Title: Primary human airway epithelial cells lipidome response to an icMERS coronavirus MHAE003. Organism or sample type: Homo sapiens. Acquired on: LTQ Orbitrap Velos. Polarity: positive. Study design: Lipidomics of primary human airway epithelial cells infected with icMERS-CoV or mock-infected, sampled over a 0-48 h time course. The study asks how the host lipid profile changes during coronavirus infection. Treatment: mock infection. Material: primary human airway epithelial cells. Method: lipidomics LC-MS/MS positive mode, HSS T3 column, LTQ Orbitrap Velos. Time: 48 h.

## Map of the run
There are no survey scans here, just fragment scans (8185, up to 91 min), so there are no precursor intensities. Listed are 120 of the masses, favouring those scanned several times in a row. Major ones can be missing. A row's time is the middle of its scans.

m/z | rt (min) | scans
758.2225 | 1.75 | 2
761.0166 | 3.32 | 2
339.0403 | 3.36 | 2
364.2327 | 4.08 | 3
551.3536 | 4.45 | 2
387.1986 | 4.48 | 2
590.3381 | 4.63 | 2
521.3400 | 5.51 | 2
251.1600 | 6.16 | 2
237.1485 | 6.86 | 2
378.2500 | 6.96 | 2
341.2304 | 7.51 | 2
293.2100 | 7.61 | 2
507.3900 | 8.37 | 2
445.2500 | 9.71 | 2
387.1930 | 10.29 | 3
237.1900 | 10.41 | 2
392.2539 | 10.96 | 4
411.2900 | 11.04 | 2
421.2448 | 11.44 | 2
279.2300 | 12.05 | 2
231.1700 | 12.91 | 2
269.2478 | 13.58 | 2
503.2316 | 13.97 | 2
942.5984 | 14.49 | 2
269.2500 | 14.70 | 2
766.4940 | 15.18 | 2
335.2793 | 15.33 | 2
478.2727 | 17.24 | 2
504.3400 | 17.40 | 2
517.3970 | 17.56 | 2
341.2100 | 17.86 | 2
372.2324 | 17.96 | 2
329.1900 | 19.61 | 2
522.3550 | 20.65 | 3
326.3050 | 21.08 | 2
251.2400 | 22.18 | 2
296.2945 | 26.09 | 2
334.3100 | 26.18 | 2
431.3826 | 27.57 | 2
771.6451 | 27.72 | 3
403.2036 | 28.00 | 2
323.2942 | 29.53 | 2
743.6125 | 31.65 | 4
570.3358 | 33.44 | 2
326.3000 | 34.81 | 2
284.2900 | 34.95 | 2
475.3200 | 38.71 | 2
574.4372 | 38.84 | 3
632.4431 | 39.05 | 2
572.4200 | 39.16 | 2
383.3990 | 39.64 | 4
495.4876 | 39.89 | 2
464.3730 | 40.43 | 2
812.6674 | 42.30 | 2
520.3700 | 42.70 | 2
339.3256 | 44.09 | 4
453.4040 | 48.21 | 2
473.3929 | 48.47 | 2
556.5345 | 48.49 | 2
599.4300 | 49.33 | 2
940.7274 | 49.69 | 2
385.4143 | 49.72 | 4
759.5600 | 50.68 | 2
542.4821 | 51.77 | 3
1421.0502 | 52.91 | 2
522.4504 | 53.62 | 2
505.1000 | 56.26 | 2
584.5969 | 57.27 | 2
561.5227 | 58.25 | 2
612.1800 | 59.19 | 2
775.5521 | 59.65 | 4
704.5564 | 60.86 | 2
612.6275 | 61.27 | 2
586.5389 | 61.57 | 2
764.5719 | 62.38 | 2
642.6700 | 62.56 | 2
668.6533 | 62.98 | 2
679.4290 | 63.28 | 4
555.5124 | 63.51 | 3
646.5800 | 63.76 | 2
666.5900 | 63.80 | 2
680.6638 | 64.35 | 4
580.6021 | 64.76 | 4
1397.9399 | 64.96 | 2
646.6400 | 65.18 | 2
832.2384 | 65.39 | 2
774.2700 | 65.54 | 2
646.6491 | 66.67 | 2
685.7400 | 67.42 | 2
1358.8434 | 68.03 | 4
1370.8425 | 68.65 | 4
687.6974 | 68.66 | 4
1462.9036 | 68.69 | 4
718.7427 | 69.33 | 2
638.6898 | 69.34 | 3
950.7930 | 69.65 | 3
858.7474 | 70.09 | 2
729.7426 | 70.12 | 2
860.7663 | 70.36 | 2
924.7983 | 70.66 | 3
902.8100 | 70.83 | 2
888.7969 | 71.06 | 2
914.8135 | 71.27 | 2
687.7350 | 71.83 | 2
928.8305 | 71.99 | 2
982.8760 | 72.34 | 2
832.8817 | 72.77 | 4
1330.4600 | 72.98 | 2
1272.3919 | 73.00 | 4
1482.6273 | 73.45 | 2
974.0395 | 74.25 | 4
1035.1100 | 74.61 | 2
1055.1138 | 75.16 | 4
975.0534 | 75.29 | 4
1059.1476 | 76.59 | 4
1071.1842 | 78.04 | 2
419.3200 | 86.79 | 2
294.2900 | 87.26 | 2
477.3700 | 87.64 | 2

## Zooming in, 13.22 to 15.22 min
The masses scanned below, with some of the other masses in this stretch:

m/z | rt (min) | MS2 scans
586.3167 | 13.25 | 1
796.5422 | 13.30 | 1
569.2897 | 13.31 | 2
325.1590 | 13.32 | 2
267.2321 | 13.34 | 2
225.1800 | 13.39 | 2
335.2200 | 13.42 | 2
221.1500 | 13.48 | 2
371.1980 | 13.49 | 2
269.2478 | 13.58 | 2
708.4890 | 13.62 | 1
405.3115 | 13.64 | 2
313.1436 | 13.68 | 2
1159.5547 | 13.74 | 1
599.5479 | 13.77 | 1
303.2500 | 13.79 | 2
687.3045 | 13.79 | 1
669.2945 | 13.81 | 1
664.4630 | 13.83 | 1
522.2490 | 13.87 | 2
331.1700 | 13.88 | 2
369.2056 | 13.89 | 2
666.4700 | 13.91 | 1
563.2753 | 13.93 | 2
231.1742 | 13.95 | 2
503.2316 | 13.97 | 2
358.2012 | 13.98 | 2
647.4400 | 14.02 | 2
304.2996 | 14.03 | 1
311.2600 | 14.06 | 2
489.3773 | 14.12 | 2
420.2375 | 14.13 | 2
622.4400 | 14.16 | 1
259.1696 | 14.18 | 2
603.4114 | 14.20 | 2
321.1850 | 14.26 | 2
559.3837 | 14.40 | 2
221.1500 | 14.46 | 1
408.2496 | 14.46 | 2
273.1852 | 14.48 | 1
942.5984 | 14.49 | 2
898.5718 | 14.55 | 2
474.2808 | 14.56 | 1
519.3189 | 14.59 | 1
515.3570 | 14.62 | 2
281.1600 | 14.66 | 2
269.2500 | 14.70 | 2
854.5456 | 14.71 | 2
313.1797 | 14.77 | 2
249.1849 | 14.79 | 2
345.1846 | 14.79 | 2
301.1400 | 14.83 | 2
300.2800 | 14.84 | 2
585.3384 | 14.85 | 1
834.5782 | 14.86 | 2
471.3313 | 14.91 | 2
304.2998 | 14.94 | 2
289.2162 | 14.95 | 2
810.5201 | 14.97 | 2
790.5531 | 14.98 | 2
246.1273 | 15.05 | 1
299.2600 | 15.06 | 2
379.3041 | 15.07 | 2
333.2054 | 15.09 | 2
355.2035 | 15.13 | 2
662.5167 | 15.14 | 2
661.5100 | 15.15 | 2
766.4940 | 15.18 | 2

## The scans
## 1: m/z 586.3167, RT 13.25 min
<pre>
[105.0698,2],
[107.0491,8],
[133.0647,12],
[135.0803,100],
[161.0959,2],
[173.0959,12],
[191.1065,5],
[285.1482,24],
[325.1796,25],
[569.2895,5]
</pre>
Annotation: Likely formula C36H40O6 ([M+NH4]+, ion C36H44NO6+). Confidence 0.95.
Candidates for C36H40O6 [M+NH4]+, with the chance of each: CC(C)(c1ccc(O)cc1)c1ccc(OCC(O)COc2ccc(C(C)(C)c3ccc(OCC4CO4)cc3)cc2)cc1 (39%); CC1(C)c2ccc(cc2)OCC(O)COc2ccc(cc2)C(C)(C)c2ccc(cc2)OCC(O)COc2ccc1cc2 (32%); not listed (29%)
Peak formulas, by exact mass: 569.2895 = C36H41O6+ (loss of NH3); 325.1796 = C21H25O3+; 285.1482 = C18H21O3+; 191.1065 = C12H15O2+; 173.0959 = C12H13O+; 135.0803 = C9H11O+; 133.0647 = C9H9O+; 107.0491 = C7H7O+

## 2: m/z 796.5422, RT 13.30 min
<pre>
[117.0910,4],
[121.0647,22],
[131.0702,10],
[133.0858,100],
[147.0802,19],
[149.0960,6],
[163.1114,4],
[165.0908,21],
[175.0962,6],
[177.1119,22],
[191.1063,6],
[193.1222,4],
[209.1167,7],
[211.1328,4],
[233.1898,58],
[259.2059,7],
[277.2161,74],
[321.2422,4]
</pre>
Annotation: Likely formula C40H74O14 ([M+NH4]+, ion C40H78NO14+). Confidence 0.92.
Candidates for C40H74O14 [M+NH4]+, with the chance of each: Triton X-100.13, CC(C)(C)CC(C)(C)c1ccc(OCCOCCOCCOCCOCCOCCOCCOCCOCCOCCOCCOCCOCCO)cc1 (46%); CCCCCCCCc1ccc(OCCOCCOCCOCCOCCOCCOCCOCCOCCOCCOCCOCCOCCO)cc1 (13%); not listed (41%)
Peak formulas, by exact mass: 321.2422 = C20H33O3+; 277.2161 = C18H29O2+; 259.2059 = C18H27O+; 233.1898 = C16H25O+; 209.1167 = C12H17O3+; 193.1222 = C12H17O2+; 191.1063 = C12H15O2+; 177.1119 = C8H17O4+; 175.0962 = C8H15O4+; 165.0908 = C10H13O2+; 149.0960 = C10H13O+; 147.0802 = C10H11O+; 133.0858 = C6H13O3+; 131.0702 = C6H11O3+; 121.0647 = C8H9O+

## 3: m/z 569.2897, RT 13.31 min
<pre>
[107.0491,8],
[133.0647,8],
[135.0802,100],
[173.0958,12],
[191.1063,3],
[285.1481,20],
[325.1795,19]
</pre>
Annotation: Elutes with scan 1, and together they fit one molecule, C36H40O6, as [M+NH4]+ there and [M+H]+ here. [M+H]+ of C36H40O6; a weak lead is CC(C)(c1ccc(O)cc1)c1ccc(OCC(O)COc2ccc(C(C)(C)c3ccc(OCC4CO4)cc3)cc2)cc1 or something close to it. Confidence 0.51.
Peak formulas, by exact mass: 325.1795 = C21H25O3+; 285.1481 = C18H21O3+; 173.0958 = C12H13O+; 135.0802 = C9H11O+; 133.0647 = C9H9O+; 107.0491 = C7H7O+

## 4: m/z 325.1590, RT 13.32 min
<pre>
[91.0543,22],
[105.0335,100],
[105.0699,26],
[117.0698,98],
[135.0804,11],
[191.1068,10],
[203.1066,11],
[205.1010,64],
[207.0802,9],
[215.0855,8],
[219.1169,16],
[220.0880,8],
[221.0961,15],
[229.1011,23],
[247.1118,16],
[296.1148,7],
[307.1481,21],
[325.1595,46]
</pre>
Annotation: Ion formula C24H21O+; adduct and structure open. Confidence 0.95.
Peak formulas, by exact mass: 325.1595 = C24H21O+ precursor; 307.1481 = C24H19+ (loss of H2O); 247.1118 = C18H15O+ (loss of C6H6); 229.1011 = C18H13+ (loss of C6H8O); 221.0961 = C16H13O+; 219.1169 = C17H15+; 215.0855 = C17H11+; 207.0802 = C15H11O+; 205.1010 = C16H13+; 135.0804 = C9H11O+; 117.0698 = C9H9+; 105.0699 = C8H9+; 105.0335 = C7H5O+; 91.0543 = C7H7+

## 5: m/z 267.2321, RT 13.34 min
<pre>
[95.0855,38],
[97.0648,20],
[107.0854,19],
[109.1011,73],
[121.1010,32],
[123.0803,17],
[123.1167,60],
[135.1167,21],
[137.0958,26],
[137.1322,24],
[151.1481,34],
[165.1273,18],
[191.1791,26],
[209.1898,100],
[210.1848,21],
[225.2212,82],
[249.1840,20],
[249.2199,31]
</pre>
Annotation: Likely formula C17H30O2 ([M+H]+, ion C17H31O2+). Confidence 0.81.
Peak formulas, by exact mass: 249.2199 = C17H29O+ (loss of H2O); 225.2212 = C15H29O+ (loss of C2H2O); 209.1898 = C14H25O+ (loss of C3H6O); 191.1791 = C14H23+ (loss of C3H8O2); 165.1273 = C11H17O+; 151.1481 = C11H19+; 137.1322 = C10H17+; 137.0958 = C9H13O+; 135.1167 = C10H15+; 123.1167 = C9H15+; 123.0803 = C8H11O+; 121.1010 = C9H13+; 109.1011 = C8H13+; 107.0854 = C8H11+; 97.0648 = C6H9O+; 95.0855 = C7H11+

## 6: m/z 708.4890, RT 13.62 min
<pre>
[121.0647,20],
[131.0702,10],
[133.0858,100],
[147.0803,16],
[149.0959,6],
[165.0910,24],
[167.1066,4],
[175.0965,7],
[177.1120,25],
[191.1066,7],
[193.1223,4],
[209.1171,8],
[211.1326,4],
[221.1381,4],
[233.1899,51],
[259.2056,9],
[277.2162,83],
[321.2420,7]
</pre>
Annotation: Likely formula C36H66O12 ([M+NH4]+, ion C36H70NO12+). Confidence 0.90.
Candidates for C36H66O12 [M+NH4]+, with the chance of each: Octoxynol-11, CC(C)(C)CC(C)(C)c1ccc(OCCOCCOCCOCCOCCOCCOCCOCCOCCOCCOCCO)cc1 (44%); CCCCCCCCc1ccc(OCCOCCOCCOCCOCCOCCOCCOCCOCCOCCOCCO)cc1 (20%); not listed (36%)
Peak formulas, by exact mass: 321.2420 = C20H33O3+; 277.2162 = C18H29O2+; 259.2056 = C18H27O+; 233.1899 = C16H25O+; 221.1381 = C10H21O5+; 211.1326 = C12H19O3+; 209.1171 = C12H17O3+; 191.1066 = C12H15O2+; 177.1120 = C8H17O4+; 175.0965 = C8H15O4+; 167.1066 = C10H15O2+; 165.0910 = C10H13O2+; 149.0959 = C10H13O+; 147.0803 = C10H11O+; 133.0858 = C6H13O3+; 131.0702 = C6H11O3+; 121.0647 = C8H9O+

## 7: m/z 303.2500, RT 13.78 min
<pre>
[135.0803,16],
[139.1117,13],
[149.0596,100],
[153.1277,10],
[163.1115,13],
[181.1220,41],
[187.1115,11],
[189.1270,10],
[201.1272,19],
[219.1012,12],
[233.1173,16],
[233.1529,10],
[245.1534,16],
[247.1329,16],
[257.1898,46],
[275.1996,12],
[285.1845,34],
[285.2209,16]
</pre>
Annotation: Not annotated.

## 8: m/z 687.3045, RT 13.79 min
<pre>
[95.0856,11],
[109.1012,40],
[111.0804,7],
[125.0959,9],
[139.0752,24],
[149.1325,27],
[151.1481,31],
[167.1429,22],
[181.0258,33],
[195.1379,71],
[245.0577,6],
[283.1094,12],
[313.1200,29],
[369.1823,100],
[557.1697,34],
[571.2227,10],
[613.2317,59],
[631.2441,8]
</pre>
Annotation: By mass alone: 151.1481 C11H19+, 149.1325 C11H17+, 109.1012 C8H13+, 95.0856 C7H11+.

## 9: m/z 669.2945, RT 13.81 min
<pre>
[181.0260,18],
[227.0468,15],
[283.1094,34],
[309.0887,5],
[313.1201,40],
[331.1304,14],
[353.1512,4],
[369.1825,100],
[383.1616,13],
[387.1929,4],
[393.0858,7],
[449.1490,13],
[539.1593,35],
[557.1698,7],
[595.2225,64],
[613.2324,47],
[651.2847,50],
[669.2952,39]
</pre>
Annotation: Neutral losses: H2O to 651.2847, C4H8 to 613.2324. Candidate ion formulas, none certain: C40H46O7P+, score 0.24.

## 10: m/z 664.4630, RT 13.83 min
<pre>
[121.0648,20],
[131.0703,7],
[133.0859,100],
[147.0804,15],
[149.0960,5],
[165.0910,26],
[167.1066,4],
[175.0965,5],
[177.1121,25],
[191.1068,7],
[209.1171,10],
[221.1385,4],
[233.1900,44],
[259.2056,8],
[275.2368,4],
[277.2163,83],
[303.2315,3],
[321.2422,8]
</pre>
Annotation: Likely formula C34H62O11 ([M+NH4]+, ion C34H66NO11+). Confidence 0.97.
Candidates for C34H62O11 [M+NH4]+, with the chance of each: Oxtoxynol-10, CC(C)(C)CC(C)(C)c1ccc(OCCOCCOCCOCCOCCOCCOCCOCCOCCOCCO)cc1 (47%); CCCCCCCCc1ccc(OCCOCCOCCOCCOCCOCCOCCOCCOCCOCCO)cc1 (9%); CCCCCC(C)(C)c1ccc(OCCOCCOCCOCCOCCOCCOCCOCCOCCOCCO)cc1 (3%); not listed (41%)
Peak formulas, by exact mass: 321.2422 = C20H33O3+; 277.2163 = C18H29O2+; 259.2056 = C18H27O+; 233.1900 = C16H25O+; 209.1171 = C12H17O3+; 191.1068 = C12H15O2+; 177.1121 = C8H17O4+; 175.0965 = C8H15O4+; 167.1066 = C10H15O2+; 165.0910 = C10H13O2+; 149.0960 = C10H13O+; 147.0804 = C10H11O+; 133.0859 = C6H13O3+; 131.0703 = C6H11O3+; 121.0648 = C8H9O+

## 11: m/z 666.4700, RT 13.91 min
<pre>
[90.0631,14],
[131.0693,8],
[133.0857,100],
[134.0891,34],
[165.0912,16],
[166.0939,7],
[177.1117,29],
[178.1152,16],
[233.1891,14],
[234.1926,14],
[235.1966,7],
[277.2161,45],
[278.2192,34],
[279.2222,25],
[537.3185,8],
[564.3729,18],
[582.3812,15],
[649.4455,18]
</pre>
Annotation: Ion formula probably C34H66NO11+. The selected precursor is its M+2 isotope peak. Confidence 0.52.

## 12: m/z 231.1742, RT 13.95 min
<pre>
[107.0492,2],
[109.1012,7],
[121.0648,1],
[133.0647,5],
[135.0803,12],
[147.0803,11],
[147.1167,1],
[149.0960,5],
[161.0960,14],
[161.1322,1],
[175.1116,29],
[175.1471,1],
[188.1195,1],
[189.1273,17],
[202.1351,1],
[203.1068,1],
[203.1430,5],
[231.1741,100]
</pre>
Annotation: Ion formula C16H23O+; adduct and structure open. Confidence 0.99.
Peak formulas, by exact mass: 231.1741 = C16H23O+ precursor; 203.1430 = C14H19O+ (loss of C2H4); 189.1273 = C13H17O+ (loss of C3H6); 175.1471 = C13H19+ (loss of C3H4O); 175.1116 = C12H15O+ (loss of C4H8); 161.1322 = C12H17+ (loss of C4H6O); 161.0960 = C11H13O+ (loss of C5H10); 149.0960 = C10H13O+ (loss of C6H10); 147.0803 = C10H11O+ (loss of C6H12); 135.0803 = C9H11O+ (loss of C7H12); 133.0647 = C9H9O+ (loss of C7H14); 121.0648 = C8H9O+; 109.1012 = C8H13+; 107.0492 = C7H7O+

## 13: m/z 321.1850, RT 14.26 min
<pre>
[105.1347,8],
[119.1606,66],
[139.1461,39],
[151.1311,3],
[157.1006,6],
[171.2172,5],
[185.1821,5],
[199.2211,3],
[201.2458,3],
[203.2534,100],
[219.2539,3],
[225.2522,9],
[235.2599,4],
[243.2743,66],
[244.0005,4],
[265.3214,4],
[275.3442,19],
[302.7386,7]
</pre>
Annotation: Ion formula C22H25O2+; adduct and structure open. This scan alone may not settle the call. Some main peaks are unassigned, so the spectrum may be mixed.

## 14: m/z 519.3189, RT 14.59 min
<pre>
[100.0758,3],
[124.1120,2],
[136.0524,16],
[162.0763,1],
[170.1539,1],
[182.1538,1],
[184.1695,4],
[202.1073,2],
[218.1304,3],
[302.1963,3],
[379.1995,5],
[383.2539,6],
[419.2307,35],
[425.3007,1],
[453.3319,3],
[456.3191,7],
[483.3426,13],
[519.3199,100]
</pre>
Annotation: Neutral losses: HCl to 483.3426. By mass alone: 124.1120 C8H14N+.

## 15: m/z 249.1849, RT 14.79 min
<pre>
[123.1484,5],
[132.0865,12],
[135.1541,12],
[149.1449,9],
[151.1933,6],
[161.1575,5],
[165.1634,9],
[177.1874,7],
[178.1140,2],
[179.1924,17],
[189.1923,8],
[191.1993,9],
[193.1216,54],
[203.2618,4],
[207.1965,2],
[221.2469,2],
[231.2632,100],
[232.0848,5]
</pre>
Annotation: Ion formula C16H25O2+; adduct and structure open. This scan alone may not settle the call. Some main peaks are unassigned, so the spectrum may be mixed.

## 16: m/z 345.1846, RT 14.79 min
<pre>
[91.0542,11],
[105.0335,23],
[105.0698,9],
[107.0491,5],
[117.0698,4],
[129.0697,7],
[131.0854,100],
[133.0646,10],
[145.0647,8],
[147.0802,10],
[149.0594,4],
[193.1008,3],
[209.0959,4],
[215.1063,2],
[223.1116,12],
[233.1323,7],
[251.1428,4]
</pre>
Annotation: Ion formula probably C24H25O2+. Confidence 0.84.
Peak formulas, by exact mass: 233.1323 = C18H17+; 223.1116 = C16H15O+; 209.0959 = C15H13O+; 149.0594 = C9H9O2+; 147.0802 = C10H11O+; 145.0647 = C10H9O+; 133.0646 = C9H9O+; 131.0854 = C10H11+; 129.0697 = C10H9+; 107.0491 = C7H7O+; 105.0698 = C8H9+; 105.0335 = C7H5O+; 91.0542 = C7H7+

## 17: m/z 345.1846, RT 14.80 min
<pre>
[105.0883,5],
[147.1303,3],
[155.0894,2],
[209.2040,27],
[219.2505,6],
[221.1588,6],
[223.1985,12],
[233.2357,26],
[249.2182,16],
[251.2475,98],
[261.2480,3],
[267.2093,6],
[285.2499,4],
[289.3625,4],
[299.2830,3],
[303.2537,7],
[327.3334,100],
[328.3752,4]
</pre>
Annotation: Ion formula probably C24H25O2+. This scan alone may not settle the call. Some main peaks are unassigned, so the spectrum may be mixed.

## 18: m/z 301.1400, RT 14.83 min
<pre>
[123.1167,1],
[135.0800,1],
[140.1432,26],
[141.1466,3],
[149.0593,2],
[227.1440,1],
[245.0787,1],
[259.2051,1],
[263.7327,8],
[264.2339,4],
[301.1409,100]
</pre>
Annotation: Ion formula probably C16H22NaO4+. This scan alone may not settle the call.

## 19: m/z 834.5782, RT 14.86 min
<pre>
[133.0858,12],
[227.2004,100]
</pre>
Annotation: [M+NH4]+ of C40H80O16; a weak lead is CCCCCCCCCCCC(=O)OCCOCCOCCOCCOCCOCCOCCOCCOCCOCCOCCOCCOCCOCCO or something close to it. Confidence 0.51.
Peak formulas, by exact mass: 227.2004 = C14H27O2+; 133.0858 = C6H13O3+

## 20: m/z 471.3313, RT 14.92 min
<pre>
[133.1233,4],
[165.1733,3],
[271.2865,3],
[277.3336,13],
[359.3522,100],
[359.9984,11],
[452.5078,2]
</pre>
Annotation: Ion formula C26H47O7+; adduct and structure open. This scan alone may not settle the call.

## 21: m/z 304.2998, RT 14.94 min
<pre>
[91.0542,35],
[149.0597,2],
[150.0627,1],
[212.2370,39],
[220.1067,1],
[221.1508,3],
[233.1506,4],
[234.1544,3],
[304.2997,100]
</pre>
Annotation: [M]+ of C21H38N; probably Benzododecinium, CCCCCCCCCCCC[N+](C)(C)Cc1ccccc1 or a near isomer. Confidence 0.90.
Candidates for C21H38N [M]+, with the chance of each: Benzododecinium, CCCCCCCCCCCC[N+](C)(C)Cc1ccccc1 (45%); not listed (55%)
Peak formulas, by exact mass: 304.2997 = C21H38N+ precursor; 212.2370 = C14H30N+ (loss of C7H8); 91.0542 = C7H7+

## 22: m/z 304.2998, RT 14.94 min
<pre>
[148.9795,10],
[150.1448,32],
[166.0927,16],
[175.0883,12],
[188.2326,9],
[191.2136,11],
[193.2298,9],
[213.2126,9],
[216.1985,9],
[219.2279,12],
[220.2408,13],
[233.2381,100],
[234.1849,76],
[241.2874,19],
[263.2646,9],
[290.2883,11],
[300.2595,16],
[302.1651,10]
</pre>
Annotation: Ion formula C21H38N+; adduct and structure open. This scan alone may not settle the call. Some main peaks are unassigned, so the spectrum may be mixed.

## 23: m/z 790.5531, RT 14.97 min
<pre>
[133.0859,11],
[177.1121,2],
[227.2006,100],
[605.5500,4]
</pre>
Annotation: [M+NH4]+ of C38H76O15; a weak lead is CCCCCCCCCCCC(=O)OCCOCCOCCOCCOCCOCCOCCOCCOCCOCCOCCOCCOCCO or something close to it. This scan alone may not settle the call. Confidence 0.57.
Peak formulas, by exact mass: 227.2006 = C14H27O2+; 133.0859 = C6H13O3+

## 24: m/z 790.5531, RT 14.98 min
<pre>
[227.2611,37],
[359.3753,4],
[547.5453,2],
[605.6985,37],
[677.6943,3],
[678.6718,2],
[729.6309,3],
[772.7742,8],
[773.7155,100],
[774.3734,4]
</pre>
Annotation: Ion formula probably C38H80NO15+. This scan alone may not settle the call. Some main peaks are unassigned, so the spectrum may be mixed.

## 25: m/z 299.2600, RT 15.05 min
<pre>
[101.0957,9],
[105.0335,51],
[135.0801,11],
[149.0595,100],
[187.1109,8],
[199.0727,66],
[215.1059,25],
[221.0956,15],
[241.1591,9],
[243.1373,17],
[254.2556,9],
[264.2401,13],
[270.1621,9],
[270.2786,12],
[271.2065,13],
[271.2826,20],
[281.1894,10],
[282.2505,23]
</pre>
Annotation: No confident match or formula.

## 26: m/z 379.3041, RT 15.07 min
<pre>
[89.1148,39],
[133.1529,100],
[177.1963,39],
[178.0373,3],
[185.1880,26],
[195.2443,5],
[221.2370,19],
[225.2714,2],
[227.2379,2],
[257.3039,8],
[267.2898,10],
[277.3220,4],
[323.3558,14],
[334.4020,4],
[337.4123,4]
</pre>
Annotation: Ion formula C20H43O6+; adduct and structure open. This scan alone may not settle the call. Some main peaks are unassigned, so the spectrum may be mixed.

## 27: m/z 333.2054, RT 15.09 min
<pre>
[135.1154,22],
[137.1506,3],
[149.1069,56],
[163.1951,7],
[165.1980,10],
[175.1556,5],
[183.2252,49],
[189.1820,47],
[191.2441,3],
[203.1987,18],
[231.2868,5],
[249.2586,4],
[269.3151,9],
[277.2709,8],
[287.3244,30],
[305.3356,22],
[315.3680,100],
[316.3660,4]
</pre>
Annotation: Ion formula C20H29O4+; adduct and structure open. This scan alone may not settle the call. Some main peaks are unassigned, so the spectrum may be mixed.

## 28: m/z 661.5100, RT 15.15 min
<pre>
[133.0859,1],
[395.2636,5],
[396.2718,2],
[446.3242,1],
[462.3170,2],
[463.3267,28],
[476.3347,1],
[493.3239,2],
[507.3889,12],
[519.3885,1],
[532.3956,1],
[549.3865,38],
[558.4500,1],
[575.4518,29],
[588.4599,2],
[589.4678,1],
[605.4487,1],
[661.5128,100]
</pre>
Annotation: Likely inorganic or metal-containing ion. This scan alone may not settle the call. Confidence 0.78.

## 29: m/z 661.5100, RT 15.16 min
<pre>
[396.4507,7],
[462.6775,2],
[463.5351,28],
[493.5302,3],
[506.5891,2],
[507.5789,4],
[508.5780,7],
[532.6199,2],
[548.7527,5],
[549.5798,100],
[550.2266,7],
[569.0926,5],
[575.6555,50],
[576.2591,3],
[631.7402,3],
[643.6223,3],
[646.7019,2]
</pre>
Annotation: Likely inorganic or metal-containing ion. This scan alone may not settle the call. Confidence 0.77.

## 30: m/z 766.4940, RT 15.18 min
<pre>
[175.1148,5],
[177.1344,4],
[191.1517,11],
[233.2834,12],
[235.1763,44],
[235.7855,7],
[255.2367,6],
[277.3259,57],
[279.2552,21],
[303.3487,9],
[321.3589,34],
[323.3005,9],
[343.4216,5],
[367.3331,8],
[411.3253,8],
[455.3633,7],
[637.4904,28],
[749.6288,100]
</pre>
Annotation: Ion formula C38H72NO14+; adduct and structure open. This scan alone may not settle the call. Some main peaks are unassigned, so the spectrum may be mixed.

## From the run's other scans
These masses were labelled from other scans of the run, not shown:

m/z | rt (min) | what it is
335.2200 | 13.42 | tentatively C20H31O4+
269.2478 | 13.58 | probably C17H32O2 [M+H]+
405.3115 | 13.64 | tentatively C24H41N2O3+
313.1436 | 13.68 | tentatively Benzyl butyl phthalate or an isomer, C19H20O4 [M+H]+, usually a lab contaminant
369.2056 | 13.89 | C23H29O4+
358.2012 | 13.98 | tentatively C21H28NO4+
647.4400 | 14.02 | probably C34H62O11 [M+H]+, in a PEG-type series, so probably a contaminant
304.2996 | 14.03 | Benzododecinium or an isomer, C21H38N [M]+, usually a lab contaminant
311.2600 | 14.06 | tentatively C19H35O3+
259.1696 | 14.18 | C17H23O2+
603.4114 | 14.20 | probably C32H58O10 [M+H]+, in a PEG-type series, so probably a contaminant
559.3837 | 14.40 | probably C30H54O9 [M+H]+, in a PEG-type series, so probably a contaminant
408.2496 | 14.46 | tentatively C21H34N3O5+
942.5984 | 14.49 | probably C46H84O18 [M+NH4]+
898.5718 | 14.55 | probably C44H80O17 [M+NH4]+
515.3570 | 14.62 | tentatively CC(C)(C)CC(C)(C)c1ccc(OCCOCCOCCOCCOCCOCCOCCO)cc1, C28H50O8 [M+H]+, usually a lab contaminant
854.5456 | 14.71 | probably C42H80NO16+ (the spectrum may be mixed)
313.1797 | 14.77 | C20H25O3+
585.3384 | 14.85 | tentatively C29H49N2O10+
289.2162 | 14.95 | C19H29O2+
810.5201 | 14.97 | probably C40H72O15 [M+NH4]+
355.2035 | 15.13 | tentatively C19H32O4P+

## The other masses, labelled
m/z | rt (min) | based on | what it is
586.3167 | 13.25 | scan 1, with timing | probably [M+NH4]+ of the molecule that gives 569.2897 (C36H40O6), usually a lab contaminant
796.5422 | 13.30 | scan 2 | probably C40H74O14 [M+NH4]+
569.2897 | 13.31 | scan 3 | tentatively CC(C)(c1ccc(O)cc1)c1ccc(OCC(O)COc2ccc(C(C)(C)c3ccc(OCC4CO4)cc3)cc2)cc1 or an isomer, C36H40O6 [M+H]+, usually a lab contaminant
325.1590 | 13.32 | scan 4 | C24H21O+
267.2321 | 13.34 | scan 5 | probably C17H30O2 [M+H]+
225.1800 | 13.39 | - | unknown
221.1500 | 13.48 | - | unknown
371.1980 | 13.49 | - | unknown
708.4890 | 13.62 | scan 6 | probably C36H66O12 [M+NH4]+
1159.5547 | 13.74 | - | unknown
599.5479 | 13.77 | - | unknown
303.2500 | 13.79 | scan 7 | unknown
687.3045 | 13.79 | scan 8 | unknown
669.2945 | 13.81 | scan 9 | unknown
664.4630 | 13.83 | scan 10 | probably C34H62O11 [M+NH4]+
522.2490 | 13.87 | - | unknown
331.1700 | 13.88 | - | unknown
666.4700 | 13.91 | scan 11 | perhaps an isotope peak of C34H66NO11+
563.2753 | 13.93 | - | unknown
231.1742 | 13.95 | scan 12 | C16H23O+
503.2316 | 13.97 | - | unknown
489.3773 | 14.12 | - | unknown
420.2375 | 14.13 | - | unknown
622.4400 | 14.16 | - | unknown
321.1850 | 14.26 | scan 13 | probably C22H25O2+ (the spectrum may be mixed)
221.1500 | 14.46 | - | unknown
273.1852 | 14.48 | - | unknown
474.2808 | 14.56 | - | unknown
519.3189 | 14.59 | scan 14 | unknown
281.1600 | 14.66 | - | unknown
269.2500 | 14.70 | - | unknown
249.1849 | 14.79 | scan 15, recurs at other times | probably C16H25O2+ (the spectrum may be mixed) (perhaps background, or a peak's tail)
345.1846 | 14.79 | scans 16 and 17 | tentatively C24H25O2+
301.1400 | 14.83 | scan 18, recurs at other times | tentatively C16H22NaO4+ (perhaps background, or a peak's tail)
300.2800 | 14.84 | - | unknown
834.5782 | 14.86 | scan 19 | tentatively CCCCCCCCCCCC(=O)OCCOCCOCCOCCOCCOCCOCCOCCOCCOCCOCCOCCOCCOCCO or an isomer, C40H80O16 [M+NH4]+, usually a lab contaminant
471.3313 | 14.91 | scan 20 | probably C26H47O7+, in a PEG-type series, so probably a contaminant
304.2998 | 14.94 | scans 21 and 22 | likely Benzododecinium or an isomer, C21H38N [M]+, usually a lab contaminant
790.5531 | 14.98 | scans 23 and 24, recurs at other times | tentatively CCCCCCCCCCCC(=O)OCCOCCOCCOCCOCCOCCOCCOCCOCCOCCOCCOCCOCCO or an isomer, C38H76O15 [M+NH4]+, usually a lab contaminant (perhaps background, or a peak's tail)
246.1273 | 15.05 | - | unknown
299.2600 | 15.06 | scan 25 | unknown
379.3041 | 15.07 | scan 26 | probably C20H43O6+ (the spectrum may be mixed)
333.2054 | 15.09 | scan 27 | probably C20H29O4+ (the spectrum may be mixed)
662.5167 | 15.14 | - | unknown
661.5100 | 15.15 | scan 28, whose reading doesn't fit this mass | unknown
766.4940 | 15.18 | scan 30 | probably C38H72NO14+ (the spectrum may be mixed), in a PEG-type series, so probably a contaminant

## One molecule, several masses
- At 13.31 min, 2 masses probably come from one molecule, tentatively CC(C)(c1ccc(O)cc1)c1ccc(OCC(O)COc2ccc(C(C)(C)c3ccc(OCC4CO4)cc3)cc2)cc1 or an isomer (C36H40O6), usually a lab contaminant: 569.2897 [M+H]+ and 586.3167 [M+NH4]+.